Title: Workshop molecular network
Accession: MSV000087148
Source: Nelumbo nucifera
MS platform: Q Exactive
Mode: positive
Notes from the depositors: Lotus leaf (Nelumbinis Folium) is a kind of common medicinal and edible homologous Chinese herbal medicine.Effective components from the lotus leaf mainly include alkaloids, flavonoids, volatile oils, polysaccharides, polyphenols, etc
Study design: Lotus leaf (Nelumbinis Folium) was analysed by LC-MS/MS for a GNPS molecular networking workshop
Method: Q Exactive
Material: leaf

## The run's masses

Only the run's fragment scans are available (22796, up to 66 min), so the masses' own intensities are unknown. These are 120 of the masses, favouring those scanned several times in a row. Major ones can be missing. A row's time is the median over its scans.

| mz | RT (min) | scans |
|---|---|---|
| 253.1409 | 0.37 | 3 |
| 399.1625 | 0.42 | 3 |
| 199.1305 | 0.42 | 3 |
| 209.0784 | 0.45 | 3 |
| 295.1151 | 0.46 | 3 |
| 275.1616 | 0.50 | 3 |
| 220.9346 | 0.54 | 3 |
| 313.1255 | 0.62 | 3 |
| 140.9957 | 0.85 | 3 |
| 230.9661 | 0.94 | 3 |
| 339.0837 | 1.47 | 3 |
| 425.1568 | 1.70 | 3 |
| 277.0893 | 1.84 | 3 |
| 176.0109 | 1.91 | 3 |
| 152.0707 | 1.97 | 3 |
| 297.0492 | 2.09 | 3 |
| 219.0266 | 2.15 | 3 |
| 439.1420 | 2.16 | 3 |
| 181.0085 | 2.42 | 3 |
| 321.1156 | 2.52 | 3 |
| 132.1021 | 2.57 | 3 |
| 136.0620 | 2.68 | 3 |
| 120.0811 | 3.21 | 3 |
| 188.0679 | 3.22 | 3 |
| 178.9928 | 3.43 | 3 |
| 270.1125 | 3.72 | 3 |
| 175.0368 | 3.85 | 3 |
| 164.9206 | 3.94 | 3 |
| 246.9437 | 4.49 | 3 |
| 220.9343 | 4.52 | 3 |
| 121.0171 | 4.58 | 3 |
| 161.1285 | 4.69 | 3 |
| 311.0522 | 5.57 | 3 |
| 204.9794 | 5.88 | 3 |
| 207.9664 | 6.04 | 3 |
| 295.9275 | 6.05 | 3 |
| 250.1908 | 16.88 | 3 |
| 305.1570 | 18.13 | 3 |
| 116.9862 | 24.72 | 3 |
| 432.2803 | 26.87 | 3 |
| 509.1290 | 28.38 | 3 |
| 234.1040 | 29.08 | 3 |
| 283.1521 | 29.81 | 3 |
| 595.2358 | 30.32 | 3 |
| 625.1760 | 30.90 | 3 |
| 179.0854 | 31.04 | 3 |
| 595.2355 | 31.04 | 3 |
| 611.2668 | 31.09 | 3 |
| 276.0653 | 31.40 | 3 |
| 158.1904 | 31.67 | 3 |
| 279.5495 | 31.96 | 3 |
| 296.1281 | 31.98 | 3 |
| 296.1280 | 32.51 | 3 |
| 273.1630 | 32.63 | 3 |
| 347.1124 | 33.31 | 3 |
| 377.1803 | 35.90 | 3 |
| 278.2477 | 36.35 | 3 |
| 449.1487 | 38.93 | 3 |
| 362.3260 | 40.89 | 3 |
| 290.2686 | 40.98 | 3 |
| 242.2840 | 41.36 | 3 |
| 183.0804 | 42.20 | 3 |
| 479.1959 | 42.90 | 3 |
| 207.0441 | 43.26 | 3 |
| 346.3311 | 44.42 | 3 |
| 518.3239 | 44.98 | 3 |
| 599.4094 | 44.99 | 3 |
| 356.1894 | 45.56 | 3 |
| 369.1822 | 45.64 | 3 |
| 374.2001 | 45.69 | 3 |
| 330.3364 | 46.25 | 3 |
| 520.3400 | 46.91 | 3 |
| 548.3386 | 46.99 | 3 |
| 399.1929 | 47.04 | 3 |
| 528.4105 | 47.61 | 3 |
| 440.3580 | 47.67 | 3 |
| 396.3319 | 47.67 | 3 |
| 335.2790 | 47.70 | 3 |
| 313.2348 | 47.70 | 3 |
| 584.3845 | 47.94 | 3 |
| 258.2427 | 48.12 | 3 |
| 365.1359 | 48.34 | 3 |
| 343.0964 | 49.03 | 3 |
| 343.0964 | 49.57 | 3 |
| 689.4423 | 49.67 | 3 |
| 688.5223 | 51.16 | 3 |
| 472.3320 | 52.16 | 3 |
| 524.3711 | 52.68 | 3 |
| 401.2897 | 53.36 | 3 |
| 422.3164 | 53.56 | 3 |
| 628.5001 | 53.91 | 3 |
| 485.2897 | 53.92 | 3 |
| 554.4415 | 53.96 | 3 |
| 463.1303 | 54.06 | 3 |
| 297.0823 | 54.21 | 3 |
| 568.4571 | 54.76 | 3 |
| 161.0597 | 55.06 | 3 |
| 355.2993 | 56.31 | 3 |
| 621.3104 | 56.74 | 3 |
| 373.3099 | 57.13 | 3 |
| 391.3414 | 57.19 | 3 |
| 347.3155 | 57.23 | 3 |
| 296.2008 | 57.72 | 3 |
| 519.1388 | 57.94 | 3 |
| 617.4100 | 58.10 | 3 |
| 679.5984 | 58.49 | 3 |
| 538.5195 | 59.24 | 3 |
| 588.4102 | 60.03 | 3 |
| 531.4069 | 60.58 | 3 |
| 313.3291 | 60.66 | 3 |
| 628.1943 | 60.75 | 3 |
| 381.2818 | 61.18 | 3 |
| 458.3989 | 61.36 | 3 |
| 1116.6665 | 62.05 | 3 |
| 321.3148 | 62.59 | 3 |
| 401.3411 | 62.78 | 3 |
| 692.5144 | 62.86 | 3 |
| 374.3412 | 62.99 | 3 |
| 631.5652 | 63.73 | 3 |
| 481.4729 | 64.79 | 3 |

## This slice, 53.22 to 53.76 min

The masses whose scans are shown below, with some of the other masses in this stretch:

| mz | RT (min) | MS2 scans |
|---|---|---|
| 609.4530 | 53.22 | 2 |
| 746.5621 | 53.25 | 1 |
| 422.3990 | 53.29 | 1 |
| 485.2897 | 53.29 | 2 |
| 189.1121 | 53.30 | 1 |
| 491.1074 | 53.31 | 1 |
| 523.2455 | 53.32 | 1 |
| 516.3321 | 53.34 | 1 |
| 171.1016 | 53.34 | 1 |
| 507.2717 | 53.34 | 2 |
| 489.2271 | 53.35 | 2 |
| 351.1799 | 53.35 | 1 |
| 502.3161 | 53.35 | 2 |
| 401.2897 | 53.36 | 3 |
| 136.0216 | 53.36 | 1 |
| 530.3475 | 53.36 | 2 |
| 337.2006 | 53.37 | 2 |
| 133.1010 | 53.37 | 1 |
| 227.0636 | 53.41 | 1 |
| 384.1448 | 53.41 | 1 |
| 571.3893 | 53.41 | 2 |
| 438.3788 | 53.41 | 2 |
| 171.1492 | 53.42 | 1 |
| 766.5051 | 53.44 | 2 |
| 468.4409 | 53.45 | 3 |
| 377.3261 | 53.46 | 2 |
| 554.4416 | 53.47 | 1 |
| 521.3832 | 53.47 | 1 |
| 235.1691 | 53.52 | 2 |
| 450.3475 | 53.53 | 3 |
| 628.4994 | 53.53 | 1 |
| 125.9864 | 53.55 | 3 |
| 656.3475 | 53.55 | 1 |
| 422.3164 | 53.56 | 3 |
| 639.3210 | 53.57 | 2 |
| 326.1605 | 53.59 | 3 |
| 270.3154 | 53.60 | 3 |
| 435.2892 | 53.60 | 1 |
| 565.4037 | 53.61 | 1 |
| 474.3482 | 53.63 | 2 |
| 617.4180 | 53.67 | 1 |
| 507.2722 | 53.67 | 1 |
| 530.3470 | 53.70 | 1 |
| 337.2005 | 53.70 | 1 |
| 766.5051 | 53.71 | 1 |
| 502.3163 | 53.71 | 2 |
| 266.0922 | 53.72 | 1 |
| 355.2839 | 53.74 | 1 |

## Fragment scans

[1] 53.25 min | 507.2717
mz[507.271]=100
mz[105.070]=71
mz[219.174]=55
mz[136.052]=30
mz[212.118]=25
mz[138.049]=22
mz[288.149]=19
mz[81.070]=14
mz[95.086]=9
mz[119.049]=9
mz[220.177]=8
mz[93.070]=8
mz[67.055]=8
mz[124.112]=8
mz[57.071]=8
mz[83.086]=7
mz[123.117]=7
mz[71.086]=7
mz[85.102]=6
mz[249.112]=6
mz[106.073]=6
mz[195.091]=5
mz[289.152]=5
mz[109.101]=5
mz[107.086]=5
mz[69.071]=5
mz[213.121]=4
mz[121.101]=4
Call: Likely CCCc1ccc(C2OC(C(O)CO)C3OC(c4ccc(CCC)cc4)OC(CCC)C3O2)cc1 (C29H40O6, [M+Na]+). (p = 0.75) Class: Benzene and substituted derivatives. This ion alone may not settle the call.

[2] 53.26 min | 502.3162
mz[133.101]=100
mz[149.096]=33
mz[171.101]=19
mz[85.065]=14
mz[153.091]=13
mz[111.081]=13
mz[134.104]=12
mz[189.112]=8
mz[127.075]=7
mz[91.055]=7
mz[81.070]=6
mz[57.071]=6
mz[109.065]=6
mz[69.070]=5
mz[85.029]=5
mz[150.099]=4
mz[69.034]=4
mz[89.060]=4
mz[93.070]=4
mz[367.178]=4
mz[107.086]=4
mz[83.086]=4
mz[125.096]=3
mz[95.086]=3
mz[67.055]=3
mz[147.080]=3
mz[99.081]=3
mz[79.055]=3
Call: Appears at about the same time as scan 1, and together they fit one molecule, C29H40O6, as [M+Na]+ there and [M+NH4]+ here. Likely CCCc1ccc(C2OC(C(O)CO)C3OC(c4ccc(CCC)cc4)OC(CCC)C3O2)cc1 (C29H40O6, [M+NH4]+). (p = 0.81).
Possible structures for C29H40O6 [M+NH4]+ (probability): 81% CCCc1ccc(C2OC(C(O)CO)C3OC(c4ccc(CCC)cc4)OC(CCC)C3O2)cc1; 19% something else

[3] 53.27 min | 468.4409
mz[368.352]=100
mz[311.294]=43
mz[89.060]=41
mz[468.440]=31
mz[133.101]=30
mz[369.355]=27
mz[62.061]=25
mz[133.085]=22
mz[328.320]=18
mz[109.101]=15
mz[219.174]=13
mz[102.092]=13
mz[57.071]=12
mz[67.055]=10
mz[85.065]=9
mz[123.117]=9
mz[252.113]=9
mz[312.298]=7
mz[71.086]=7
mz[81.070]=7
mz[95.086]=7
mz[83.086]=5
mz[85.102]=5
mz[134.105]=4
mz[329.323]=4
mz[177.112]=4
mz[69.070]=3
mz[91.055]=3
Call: Tentatively CCCCCCCCCCCCCCCCCC(=O)OCCN1C(C)(C)CC(O)CC1(C)C or a related isomer (C29H57NO3, [M+H]+). (p = 0.52).
Possible structures for C29H57NO3 [M+H]+ (probability): 39% CCCCCCCCCCCCCCCCCC(=O)OCCN1C(C)(C)CC(O)CC1(C)C; 61% something else

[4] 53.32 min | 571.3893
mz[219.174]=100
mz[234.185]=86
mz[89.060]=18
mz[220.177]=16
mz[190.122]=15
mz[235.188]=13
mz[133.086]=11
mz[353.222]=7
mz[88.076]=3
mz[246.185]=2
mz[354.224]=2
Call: Small ions: 133.086 C6H13O3+, 89.060 C4H9O2+. Possible markers: 89.060 (polyethylene glycol unit).

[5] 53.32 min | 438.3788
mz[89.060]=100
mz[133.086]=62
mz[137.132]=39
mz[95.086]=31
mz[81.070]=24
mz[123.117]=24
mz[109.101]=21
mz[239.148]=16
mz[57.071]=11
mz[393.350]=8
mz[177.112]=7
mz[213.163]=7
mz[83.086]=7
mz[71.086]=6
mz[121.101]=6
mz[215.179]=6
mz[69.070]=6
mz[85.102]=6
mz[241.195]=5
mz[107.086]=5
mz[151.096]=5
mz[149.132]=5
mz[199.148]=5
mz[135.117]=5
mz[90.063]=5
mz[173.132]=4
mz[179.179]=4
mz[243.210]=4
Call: Assigned ions: 239.148 C10H23O6+, 137.132 C10H17+, 123.117 C9H15+, 109.101 C8H13+, 95.086 C7H11+, 81.070 C6H9+. Tentative composition C23H52NO6+. (p = 0.52)

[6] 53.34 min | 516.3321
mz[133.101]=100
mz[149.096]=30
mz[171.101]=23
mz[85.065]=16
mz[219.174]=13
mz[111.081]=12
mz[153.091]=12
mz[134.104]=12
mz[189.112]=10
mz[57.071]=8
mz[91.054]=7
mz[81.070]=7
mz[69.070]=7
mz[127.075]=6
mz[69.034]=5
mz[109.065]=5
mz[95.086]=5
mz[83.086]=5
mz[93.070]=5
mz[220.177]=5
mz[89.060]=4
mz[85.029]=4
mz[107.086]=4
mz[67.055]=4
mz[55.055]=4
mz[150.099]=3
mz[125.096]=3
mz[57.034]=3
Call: Likely formula C30H42O6 ([M+NH4]+, ion C30H46NO6+). (p = 0.73)

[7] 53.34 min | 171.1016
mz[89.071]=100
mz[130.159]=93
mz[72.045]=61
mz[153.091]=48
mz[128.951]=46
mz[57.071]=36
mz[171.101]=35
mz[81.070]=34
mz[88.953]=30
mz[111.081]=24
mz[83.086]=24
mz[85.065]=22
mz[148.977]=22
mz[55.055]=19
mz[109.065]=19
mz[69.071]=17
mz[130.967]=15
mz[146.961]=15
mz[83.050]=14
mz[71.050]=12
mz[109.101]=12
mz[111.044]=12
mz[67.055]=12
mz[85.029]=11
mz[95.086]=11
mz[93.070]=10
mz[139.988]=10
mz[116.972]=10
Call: Precursor loses H2O to 153.091, C2H4O2 to 111.081. Ion formula C9H15O3+; adduct and structure open.

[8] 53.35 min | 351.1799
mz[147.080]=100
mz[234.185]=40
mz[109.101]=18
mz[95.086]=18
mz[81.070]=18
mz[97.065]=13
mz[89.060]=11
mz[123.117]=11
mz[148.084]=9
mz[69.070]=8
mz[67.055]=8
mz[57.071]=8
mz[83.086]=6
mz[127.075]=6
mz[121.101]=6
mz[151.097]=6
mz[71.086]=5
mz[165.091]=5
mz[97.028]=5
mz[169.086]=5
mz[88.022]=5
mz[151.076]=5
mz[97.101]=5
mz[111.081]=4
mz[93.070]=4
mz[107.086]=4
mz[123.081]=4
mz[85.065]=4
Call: Assigned ions: 147.080 C10H11O+, 109.101 C8H13+, 95.086 C7H11+, 81.070 C6H9+. Tentative composition C19H27O6+. (p = 0.81)

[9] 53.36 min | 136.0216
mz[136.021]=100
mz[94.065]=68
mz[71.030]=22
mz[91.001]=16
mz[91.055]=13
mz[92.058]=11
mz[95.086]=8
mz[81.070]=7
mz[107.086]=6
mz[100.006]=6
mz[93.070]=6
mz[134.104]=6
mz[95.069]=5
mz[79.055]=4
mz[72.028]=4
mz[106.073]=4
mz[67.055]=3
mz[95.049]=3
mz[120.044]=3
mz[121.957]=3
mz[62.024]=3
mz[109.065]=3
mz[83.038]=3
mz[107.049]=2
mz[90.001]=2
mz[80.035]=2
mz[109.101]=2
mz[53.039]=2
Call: Tentative composition C7H6NS+. The call may need more than this one scan. Much of the strong signal is not assigned to this ion.

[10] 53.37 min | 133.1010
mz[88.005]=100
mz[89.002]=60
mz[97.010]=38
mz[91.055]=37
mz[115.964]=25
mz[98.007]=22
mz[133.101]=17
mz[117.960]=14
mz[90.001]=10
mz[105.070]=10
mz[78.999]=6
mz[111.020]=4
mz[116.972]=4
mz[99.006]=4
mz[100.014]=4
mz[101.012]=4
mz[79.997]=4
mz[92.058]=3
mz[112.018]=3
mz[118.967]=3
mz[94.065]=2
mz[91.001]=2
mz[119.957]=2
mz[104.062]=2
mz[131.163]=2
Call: Precursor loses C3H6 to 91.055. Ion formula C10H13+; adduct and structure open. May be an in-source fragment. Much of the strong signal is not assigned to this ion.

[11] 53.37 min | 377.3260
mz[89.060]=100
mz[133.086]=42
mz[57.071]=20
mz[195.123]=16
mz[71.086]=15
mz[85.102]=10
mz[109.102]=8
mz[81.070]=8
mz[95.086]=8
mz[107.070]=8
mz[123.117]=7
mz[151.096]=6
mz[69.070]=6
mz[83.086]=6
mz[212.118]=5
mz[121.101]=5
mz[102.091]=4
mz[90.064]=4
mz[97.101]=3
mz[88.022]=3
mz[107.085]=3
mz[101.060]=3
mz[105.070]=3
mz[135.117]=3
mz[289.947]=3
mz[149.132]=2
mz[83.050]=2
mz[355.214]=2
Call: Tentatively 2-[2-[2-(2-tridecoxyethoxy)ethoxy]ethoxy]ethanol, CCCCCCCCCCCCCOCCOCCOCCOCCO or a related isomer (C21H44O5, [M+H]+). (p = 0.52).
Possible structures for C21H44O5 [M+H]+ (probability): 34% 2-[2-[2-(2-tridecoxyethoxy)ethoxy]ethoxy]ethanol, CCCCCCCCCCCCCOCCOCCOCCOCCO; 66% something else

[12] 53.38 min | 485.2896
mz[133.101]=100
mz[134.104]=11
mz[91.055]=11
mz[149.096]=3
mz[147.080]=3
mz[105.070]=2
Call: Appears at about the same time as scan 1, and together they fit one molecule, C29H40O6, as [M+Na]+ there and [M+H]+ here. [M+H]+ of C29H40O6; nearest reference c1(C2OC(CCC)C3OC(c4ccc(CCC)cc4)OC(C(O)CO)C3O2)ccc(CCC)cc1, or a close isomer.

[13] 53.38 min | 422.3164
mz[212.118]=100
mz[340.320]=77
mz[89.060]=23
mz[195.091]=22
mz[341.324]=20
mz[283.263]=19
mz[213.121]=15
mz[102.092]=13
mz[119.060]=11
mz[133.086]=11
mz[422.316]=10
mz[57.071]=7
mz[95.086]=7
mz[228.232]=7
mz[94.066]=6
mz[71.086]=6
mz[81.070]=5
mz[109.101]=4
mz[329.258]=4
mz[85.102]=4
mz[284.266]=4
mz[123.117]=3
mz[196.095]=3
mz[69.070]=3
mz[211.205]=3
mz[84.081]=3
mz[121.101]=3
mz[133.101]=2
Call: Small ions: 133.086 C6H13O3+, 119.060 C7H7N2+, 102.092 C5H12NO+, 95.086 C7H11+, 89.060 C4H9O2+. Possible markers: 89.060 (polyethylene glycol unit).

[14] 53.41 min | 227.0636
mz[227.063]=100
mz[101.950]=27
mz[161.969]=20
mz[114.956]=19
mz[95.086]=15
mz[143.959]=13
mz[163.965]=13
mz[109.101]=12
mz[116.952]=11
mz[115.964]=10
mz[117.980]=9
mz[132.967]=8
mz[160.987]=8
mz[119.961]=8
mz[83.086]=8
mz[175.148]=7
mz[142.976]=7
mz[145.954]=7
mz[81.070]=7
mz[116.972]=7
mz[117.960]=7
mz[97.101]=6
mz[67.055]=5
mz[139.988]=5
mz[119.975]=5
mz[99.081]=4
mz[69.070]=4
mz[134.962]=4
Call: Unknown.

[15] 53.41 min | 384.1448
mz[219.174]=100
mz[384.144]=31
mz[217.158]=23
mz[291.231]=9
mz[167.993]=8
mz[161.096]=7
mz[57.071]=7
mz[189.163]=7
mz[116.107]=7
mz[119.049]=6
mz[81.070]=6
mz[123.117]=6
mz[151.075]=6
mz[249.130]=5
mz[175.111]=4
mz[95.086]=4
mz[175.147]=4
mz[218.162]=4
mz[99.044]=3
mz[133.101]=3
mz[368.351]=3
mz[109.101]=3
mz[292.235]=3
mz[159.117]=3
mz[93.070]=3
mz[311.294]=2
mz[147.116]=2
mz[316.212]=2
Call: Small ions: 123.117 C9H15+, 116.107 C6H14NO+, 81.070 C6H9+.

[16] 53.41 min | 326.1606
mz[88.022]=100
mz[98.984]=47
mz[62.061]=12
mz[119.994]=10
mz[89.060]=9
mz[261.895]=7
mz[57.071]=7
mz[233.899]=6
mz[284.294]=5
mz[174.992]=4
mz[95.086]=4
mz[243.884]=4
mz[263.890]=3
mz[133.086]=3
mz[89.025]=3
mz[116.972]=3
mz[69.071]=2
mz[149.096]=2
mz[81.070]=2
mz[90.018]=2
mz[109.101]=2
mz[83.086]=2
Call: Tentatively CN(C)C(=S)Sc1cc(C(C)(C)C)c(O)c(C(C)(C)C)c1 or a related isomer (C17H27NOS2, [M+H]+). (p = 0.51).
Possible structures for C17H27NOS2 [M+H]+ (probability): 29% CN(C)C(=S)Sc1cc(C(C)(C)C)c(O)c(C(C)(C)C)c1; 71% something else

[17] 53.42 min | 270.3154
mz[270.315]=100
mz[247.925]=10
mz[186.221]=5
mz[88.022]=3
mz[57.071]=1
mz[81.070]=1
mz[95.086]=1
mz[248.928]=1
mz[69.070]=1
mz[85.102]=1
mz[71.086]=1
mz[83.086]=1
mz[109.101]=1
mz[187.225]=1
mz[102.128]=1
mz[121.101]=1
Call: Ion formula C18H40N+; adduct and structure open.

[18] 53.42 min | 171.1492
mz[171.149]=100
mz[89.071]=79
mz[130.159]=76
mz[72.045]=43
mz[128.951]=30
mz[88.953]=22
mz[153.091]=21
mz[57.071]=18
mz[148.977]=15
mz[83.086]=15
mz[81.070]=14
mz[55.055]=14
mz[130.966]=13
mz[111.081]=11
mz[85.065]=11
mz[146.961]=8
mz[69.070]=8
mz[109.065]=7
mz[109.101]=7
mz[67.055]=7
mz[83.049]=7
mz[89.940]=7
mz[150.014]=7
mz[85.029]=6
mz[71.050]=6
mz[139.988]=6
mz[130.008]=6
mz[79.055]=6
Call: Likely formula C9H18N2O ([M+H]+, ion C9H19N2O+). (p = 0.85)

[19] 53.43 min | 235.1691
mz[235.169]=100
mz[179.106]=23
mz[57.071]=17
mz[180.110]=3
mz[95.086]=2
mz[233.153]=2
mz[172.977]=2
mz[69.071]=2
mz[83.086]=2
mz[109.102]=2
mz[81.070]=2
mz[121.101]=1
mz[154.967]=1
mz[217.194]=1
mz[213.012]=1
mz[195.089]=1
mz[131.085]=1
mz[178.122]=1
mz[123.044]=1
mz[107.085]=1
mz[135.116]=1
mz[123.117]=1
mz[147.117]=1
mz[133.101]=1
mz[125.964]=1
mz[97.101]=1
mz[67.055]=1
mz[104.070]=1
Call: Precursor loses C4H8 to 179.106. Tentatively 3,5-Ditert-butyl-4-hydroxybenzaldehyde, CC(C)(C)c1cc(C=O)cc(C(C)(C)C)c1O or a related isomer (C15H22O2, [M+H]+). (p = 0.54).
Possible structures for C15H22O2 [M+H]+ (probability): 41% 3,5-Ditert-butyl-4-hydroxybenzaldehyde, CC(C)(C)c1cc(C=O)cc(C(C)(C)C)c1O; 6% 3,5-Di-tert-butylsalicylaldehyde, CC(C)(C)c1cc(C=O)c(O)c(C(C)(C)C)c1; 53% something else

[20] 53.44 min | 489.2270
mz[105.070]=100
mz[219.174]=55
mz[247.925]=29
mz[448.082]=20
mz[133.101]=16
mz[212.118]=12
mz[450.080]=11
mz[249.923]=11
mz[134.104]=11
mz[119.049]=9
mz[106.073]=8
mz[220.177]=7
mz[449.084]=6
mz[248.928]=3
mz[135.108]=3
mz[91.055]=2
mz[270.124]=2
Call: Small ions: 133.101 C10H13+, 105.070 C8H9+.

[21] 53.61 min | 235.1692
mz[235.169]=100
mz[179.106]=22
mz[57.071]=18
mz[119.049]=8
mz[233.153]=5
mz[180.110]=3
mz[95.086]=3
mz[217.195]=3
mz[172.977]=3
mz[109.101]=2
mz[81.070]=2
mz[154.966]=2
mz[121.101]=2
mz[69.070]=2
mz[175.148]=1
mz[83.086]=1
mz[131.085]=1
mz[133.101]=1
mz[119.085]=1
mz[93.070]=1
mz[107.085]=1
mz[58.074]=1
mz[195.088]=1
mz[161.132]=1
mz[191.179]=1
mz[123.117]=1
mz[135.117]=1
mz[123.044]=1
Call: Likely formula C15H22O2 ([M+H]+, ion C15H23O2+). (p = 1.00).
Possible structures for C15H22O2 [M+H]+ (probability): 27% 3,5-Ditert-butyl-4-hydroxybenzaldehyde, CC(C)(C)c1cc(C=O)cc(C(C)(C)C)c1O; 14% 3,5-Di-tert-butylsalicylaldehyde, CC(C)(C)c1cc(C=O)c(O)c(C(C)(C)C)c1; 3% 3,5-Di-tert-butylbenzoic acid, CC(C)(C)c1cc(C(=O)O)cc(C(C)(C)C)c1; 56% something else

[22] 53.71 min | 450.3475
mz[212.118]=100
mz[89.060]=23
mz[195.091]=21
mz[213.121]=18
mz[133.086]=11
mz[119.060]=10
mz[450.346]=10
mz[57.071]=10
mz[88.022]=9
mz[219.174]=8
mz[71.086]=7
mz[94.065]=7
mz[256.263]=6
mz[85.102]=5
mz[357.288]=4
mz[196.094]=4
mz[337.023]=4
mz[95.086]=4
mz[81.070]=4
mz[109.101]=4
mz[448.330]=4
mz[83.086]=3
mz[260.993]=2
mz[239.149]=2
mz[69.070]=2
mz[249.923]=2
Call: Assigned ions: 212.118 C13H14N3+, 195.091 C13H11N2+. Likely formula C29H43N3O ([M+H]+, ion C29H44N3O+). (p = 0.91).
Possible structures for C29H43N3O [M+H]+ (probability): 22% CCCCCCCCCCCCCCCC(=O)NC(=Nc1ccccc1)Nc1ccccc1 (in silico); 78% something else

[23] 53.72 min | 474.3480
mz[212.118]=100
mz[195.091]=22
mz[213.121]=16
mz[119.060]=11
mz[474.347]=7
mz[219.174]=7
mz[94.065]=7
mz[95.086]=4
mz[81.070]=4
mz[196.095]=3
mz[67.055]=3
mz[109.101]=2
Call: Small ions: 119.060 C7H7N2+, 94.065 C6H8N+. Formula candidates: C31H44N3O+ 0.18.

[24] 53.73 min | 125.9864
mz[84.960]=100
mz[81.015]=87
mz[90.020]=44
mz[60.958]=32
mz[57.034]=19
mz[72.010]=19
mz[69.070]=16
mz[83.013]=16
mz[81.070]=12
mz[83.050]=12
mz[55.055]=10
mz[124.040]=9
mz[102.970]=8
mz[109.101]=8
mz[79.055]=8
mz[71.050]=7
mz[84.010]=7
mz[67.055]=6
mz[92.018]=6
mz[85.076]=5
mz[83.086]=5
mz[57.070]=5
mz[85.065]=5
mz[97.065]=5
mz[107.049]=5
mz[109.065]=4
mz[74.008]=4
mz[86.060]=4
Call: Not annotated.

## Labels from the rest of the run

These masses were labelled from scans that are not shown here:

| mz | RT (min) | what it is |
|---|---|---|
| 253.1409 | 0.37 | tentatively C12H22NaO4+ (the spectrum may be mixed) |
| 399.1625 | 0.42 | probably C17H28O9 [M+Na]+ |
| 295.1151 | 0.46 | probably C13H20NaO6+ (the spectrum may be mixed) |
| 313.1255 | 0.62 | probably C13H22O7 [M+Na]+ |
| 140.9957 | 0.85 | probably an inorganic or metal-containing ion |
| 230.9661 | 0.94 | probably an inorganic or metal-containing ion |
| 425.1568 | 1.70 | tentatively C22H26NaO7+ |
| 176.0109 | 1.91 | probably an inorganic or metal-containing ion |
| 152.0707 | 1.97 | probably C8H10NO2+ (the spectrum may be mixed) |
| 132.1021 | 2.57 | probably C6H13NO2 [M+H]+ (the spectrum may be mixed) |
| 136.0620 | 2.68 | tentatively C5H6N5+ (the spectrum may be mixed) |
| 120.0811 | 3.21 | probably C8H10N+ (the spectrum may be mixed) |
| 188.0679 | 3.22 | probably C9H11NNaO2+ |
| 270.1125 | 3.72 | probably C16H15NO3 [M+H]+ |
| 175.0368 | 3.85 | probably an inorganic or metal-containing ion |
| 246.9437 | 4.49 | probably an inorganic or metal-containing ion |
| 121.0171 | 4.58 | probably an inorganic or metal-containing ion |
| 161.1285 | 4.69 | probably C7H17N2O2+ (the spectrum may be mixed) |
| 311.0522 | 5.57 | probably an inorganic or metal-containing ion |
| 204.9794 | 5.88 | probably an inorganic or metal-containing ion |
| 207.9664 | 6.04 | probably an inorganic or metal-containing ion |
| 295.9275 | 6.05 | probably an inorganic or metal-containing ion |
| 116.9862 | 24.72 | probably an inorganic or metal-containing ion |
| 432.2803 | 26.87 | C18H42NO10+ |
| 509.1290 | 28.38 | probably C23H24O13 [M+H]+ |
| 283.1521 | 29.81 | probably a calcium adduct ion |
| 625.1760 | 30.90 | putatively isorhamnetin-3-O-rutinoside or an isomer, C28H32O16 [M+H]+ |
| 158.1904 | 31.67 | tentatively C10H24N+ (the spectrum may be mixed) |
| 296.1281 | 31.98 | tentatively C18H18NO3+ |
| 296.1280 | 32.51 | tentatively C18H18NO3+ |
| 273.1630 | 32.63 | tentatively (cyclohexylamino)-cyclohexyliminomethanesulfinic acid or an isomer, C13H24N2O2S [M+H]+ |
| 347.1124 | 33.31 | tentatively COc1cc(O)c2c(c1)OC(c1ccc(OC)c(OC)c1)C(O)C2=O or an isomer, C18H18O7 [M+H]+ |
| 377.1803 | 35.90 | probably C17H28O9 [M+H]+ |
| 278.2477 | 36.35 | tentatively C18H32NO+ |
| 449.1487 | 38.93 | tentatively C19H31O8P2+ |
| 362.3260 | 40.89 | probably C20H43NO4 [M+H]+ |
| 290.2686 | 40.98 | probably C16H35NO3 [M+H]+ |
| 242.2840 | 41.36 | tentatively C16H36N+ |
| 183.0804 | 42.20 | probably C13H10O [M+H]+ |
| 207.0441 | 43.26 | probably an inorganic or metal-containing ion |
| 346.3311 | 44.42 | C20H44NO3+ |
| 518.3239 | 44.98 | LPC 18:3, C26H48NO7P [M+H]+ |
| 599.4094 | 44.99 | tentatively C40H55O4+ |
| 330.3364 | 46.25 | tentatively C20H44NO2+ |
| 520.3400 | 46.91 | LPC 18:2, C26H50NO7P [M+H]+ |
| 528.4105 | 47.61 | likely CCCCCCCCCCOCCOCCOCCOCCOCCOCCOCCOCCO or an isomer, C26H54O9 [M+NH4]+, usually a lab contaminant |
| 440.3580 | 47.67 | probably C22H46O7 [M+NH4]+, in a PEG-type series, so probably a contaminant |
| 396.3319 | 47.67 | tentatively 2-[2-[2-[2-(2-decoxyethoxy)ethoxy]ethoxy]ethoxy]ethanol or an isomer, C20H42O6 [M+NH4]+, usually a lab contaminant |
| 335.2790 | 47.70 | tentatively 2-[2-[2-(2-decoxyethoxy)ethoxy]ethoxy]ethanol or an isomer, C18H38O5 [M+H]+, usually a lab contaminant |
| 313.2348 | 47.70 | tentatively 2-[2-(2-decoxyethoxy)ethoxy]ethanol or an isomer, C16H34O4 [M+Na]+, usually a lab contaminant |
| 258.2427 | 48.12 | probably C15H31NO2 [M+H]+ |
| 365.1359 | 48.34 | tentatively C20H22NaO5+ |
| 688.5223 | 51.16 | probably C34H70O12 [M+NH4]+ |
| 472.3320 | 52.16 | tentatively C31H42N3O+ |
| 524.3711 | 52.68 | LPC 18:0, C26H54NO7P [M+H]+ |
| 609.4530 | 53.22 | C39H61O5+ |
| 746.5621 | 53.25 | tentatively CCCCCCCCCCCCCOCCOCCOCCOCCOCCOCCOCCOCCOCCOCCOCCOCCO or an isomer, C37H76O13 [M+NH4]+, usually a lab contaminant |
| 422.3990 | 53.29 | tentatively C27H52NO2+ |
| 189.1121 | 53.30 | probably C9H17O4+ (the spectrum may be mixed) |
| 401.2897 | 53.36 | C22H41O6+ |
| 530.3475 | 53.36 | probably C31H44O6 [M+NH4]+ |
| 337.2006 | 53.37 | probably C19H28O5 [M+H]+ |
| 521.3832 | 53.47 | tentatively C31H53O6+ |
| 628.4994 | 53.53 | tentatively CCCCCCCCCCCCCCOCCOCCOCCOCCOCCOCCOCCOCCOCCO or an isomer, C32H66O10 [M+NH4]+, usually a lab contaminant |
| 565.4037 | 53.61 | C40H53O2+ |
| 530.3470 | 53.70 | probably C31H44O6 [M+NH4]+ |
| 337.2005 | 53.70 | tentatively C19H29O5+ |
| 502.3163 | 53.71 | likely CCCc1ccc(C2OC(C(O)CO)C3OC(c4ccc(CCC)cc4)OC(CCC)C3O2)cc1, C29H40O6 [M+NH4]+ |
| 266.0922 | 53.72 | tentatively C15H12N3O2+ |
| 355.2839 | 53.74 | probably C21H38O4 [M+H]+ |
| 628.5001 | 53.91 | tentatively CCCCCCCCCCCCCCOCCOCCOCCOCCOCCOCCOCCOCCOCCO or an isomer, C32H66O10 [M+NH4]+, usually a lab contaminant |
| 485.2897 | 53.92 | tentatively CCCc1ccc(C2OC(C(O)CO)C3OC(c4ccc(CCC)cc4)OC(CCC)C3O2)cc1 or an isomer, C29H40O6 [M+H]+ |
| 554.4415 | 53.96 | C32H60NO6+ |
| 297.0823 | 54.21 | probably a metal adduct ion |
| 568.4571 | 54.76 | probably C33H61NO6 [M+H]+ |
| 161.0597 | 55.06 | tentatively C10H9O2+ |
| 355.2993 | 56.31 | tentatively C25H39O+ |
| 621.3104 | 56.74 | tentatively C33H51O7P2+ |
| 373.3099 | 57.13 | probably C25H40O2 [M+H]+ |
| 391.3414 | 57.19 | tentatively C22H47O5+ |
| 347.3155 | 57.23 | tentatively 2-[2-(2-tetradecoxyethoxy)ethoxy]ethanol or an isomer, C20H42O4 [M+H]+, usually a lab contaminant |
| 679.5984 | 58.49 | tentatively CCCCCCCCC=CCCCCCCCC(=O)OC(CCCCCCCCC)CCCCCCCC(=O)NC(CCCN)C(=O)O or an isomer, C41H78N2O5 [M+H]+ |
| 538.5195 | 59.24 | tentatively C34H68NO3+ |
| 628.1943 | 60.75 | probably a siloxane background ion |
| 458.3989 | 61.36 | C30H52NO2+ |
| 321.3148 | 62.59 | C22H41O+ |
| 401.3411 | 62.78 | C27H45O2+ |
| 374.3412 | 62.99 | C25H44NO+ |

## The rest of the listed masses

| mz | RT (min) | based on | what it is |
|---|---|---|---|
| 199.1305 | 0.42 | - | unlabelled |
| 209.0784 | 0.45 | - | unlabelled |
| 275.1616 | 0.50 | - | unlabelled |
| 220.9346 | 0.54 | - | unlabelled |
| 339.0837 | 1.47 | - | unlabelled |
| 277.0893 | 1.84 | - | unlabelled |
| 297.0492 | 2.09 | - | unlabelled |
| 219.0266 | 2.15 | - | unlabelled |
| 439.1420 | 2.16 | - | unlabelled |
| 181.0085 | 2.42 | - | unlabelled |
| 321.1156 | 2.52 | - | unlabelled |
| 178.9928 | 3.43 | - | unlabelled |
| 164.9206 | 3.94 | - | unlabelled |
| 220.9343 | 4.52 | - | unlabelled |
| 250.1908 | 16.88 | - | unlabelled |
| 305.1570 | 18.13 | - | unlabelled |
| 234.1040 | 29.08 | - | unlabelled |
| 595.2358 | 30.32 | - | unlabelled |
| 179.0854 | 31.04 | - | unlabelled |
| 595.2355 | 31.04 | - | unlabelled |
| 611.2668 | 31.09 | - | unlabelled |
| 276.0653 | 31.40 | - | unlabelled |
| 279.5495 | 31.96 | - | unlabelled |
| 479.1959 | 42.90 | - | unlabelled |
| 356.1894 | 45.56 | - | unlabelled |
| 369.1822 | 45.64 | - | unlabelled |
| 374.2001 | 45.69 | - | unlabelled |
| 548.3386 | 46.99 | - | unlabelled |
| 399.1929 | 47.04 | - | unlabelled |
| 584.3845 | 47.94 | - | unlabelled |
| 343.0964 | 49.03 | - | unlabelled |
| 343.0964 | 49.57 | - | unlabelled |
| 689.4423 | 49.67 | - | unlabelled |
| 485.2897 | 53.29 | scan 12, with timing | probably [M+H]+ of the molecule that gives 502.3161 (C29H40O6) |
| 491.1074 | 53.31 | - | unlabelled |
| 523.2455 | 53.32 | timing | probably [M+K]+ of the molecule that gives 502.3161 (C29H40O6) |
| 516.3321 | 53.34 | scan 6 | probably C30H42O6 [M+NH4]+ |
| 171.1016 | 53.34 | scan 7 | probably C9H15O3+ |
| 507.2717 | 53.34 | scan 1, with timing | probably [M+Na]+ of the molecule that gives 502.3161 (C29H40O6) |
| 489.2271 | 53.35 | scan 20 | unlabelled |
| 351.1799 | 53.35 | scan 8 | tentatively C19H27O6+ |
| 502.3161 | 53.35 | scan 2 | likely CCCc1ccc(C2OC(C(O)CO)C3OC(c4ccc(CCC)cc4)OC(CCC)C3O2)cc1, C29H40O6 [M+NH4]+ |
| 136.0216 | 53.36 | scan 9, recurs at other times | tentatively C7H6NS+ (the spectrum may be mixed) (perhaps background, or a peak's tail) |
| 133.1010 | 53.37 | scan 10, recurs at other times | probably C10H13+ (the spectrum may be mixed) (perhaps background, or a peak's tail) |
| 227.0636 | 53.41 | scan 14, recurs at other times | unlabelled (perhaps background, or a peak's tail) |
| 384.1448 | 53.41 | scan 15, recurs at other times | unlabelled (perhaps background, or a peak's tail) |
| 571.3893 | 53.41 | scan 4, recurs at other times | unlabelled (perhaps background, or a peak's tail) |
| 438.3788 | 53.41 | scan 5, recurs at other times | tentatively C23H52NO6+ (perhaps background, or a peak's tail) |
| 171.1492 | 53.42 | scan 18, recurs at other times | probably C9H18N2O [M+H]+ (perhaps background, or a peak's tail) |
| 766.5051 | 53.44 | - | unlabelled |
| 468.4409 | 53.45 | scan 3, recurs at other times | tentatively CCCCCCCCCCCCCCCCCC(=O)OCCN1C(C)(C)CC(O)CC1(C)C or an isomer, C29H57NO3 [M+H]+, usually a lab contaminant (perhaps background, or a peak's tail) |
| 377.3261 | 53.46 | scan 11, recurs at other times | tentatively 2-[2-[2-(2-tridecoxyethoxy)ethoxy]ethoxy]ethanol or an isomer, C21H44O5 [M+H]+, usually a lab contaminant (perhaps background, or a peak's tail) |
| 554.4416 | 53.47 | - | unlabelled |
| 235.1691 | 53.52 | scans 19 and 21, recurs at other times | tentatively 3,5-Ditert-butyl-4-hydroxybenzaldehyde or an isomer, C15H22O2 [M+H]+, usually a lab contaminant (perhaps background, or a peak's tail) |
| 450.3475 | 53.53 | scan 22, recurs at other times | probably C29H43N3O [M+H]+ (perhaps background, or a peak's tail) |
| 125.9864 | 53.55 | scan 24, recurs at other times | unlabelled (perhaps background, or a peak's tail) |
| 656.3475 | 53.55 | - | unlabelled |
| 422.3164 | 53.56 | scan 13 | unlabelled |
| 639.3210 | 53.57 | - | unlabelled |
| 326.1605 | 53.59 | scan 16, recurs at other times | tentatively CN(C)C(=S)Sc1cc(C(C)(C)C)c(O)c(C(C)(C)C)c1 or an isomer, C17H27NOS2 [M+H]+ (perhaps background, or a peak's tail) |
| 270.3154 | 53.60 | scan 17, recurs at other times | probably C18H40N+ (perhaps background, or a peak's tail) |
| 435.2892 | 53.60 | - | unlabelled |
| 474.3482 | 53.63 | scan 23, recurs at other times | unlabelled (perhaps background, or a peak's tail) |
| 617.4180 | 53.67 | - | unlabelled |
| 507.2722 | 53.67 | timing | probably [M+Na]+ of the molecule that gives 502.3163 (C29H40O6) |
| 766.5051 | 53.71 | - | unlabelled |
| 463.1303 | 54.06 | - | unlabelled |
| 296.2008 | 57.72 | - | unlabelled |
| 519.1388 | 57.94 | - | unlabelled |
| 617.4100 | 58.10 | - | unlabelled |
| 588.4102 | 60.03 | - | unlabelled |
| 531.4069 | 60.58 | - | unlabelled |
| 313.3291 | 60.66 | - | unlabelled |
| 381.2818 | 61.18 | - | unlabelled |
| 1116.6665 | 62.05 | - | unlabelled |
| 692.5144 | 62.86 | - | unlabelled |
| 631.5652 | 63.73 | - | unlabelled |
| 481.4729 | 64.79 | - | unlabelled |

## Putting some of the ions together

- At 53.35 min, 4 masses probably come from one molecule, likely CCCc1ccc(C2OC(C(O)CO)C3OC(c4ccc(CCC)cc4)OC(CCC)C3O2)cc1 (C29H40O6): 502.3161 [M+NH4]+, 485.2897 [M+H]+, 507.2717 [M+Na]+ and 523.2455 [M+K]+.
- At 53.71 min, 2 masses probably come from one molecule, likely CCCc1ccc(C2OC(C(O)CO)C3OC(c4ccc(CCC)cc4)OC(CCC)C3O2)cc1 (C29H40O6): 502.3163 [M+NH4]+ and 507.2722 [M+Na]+.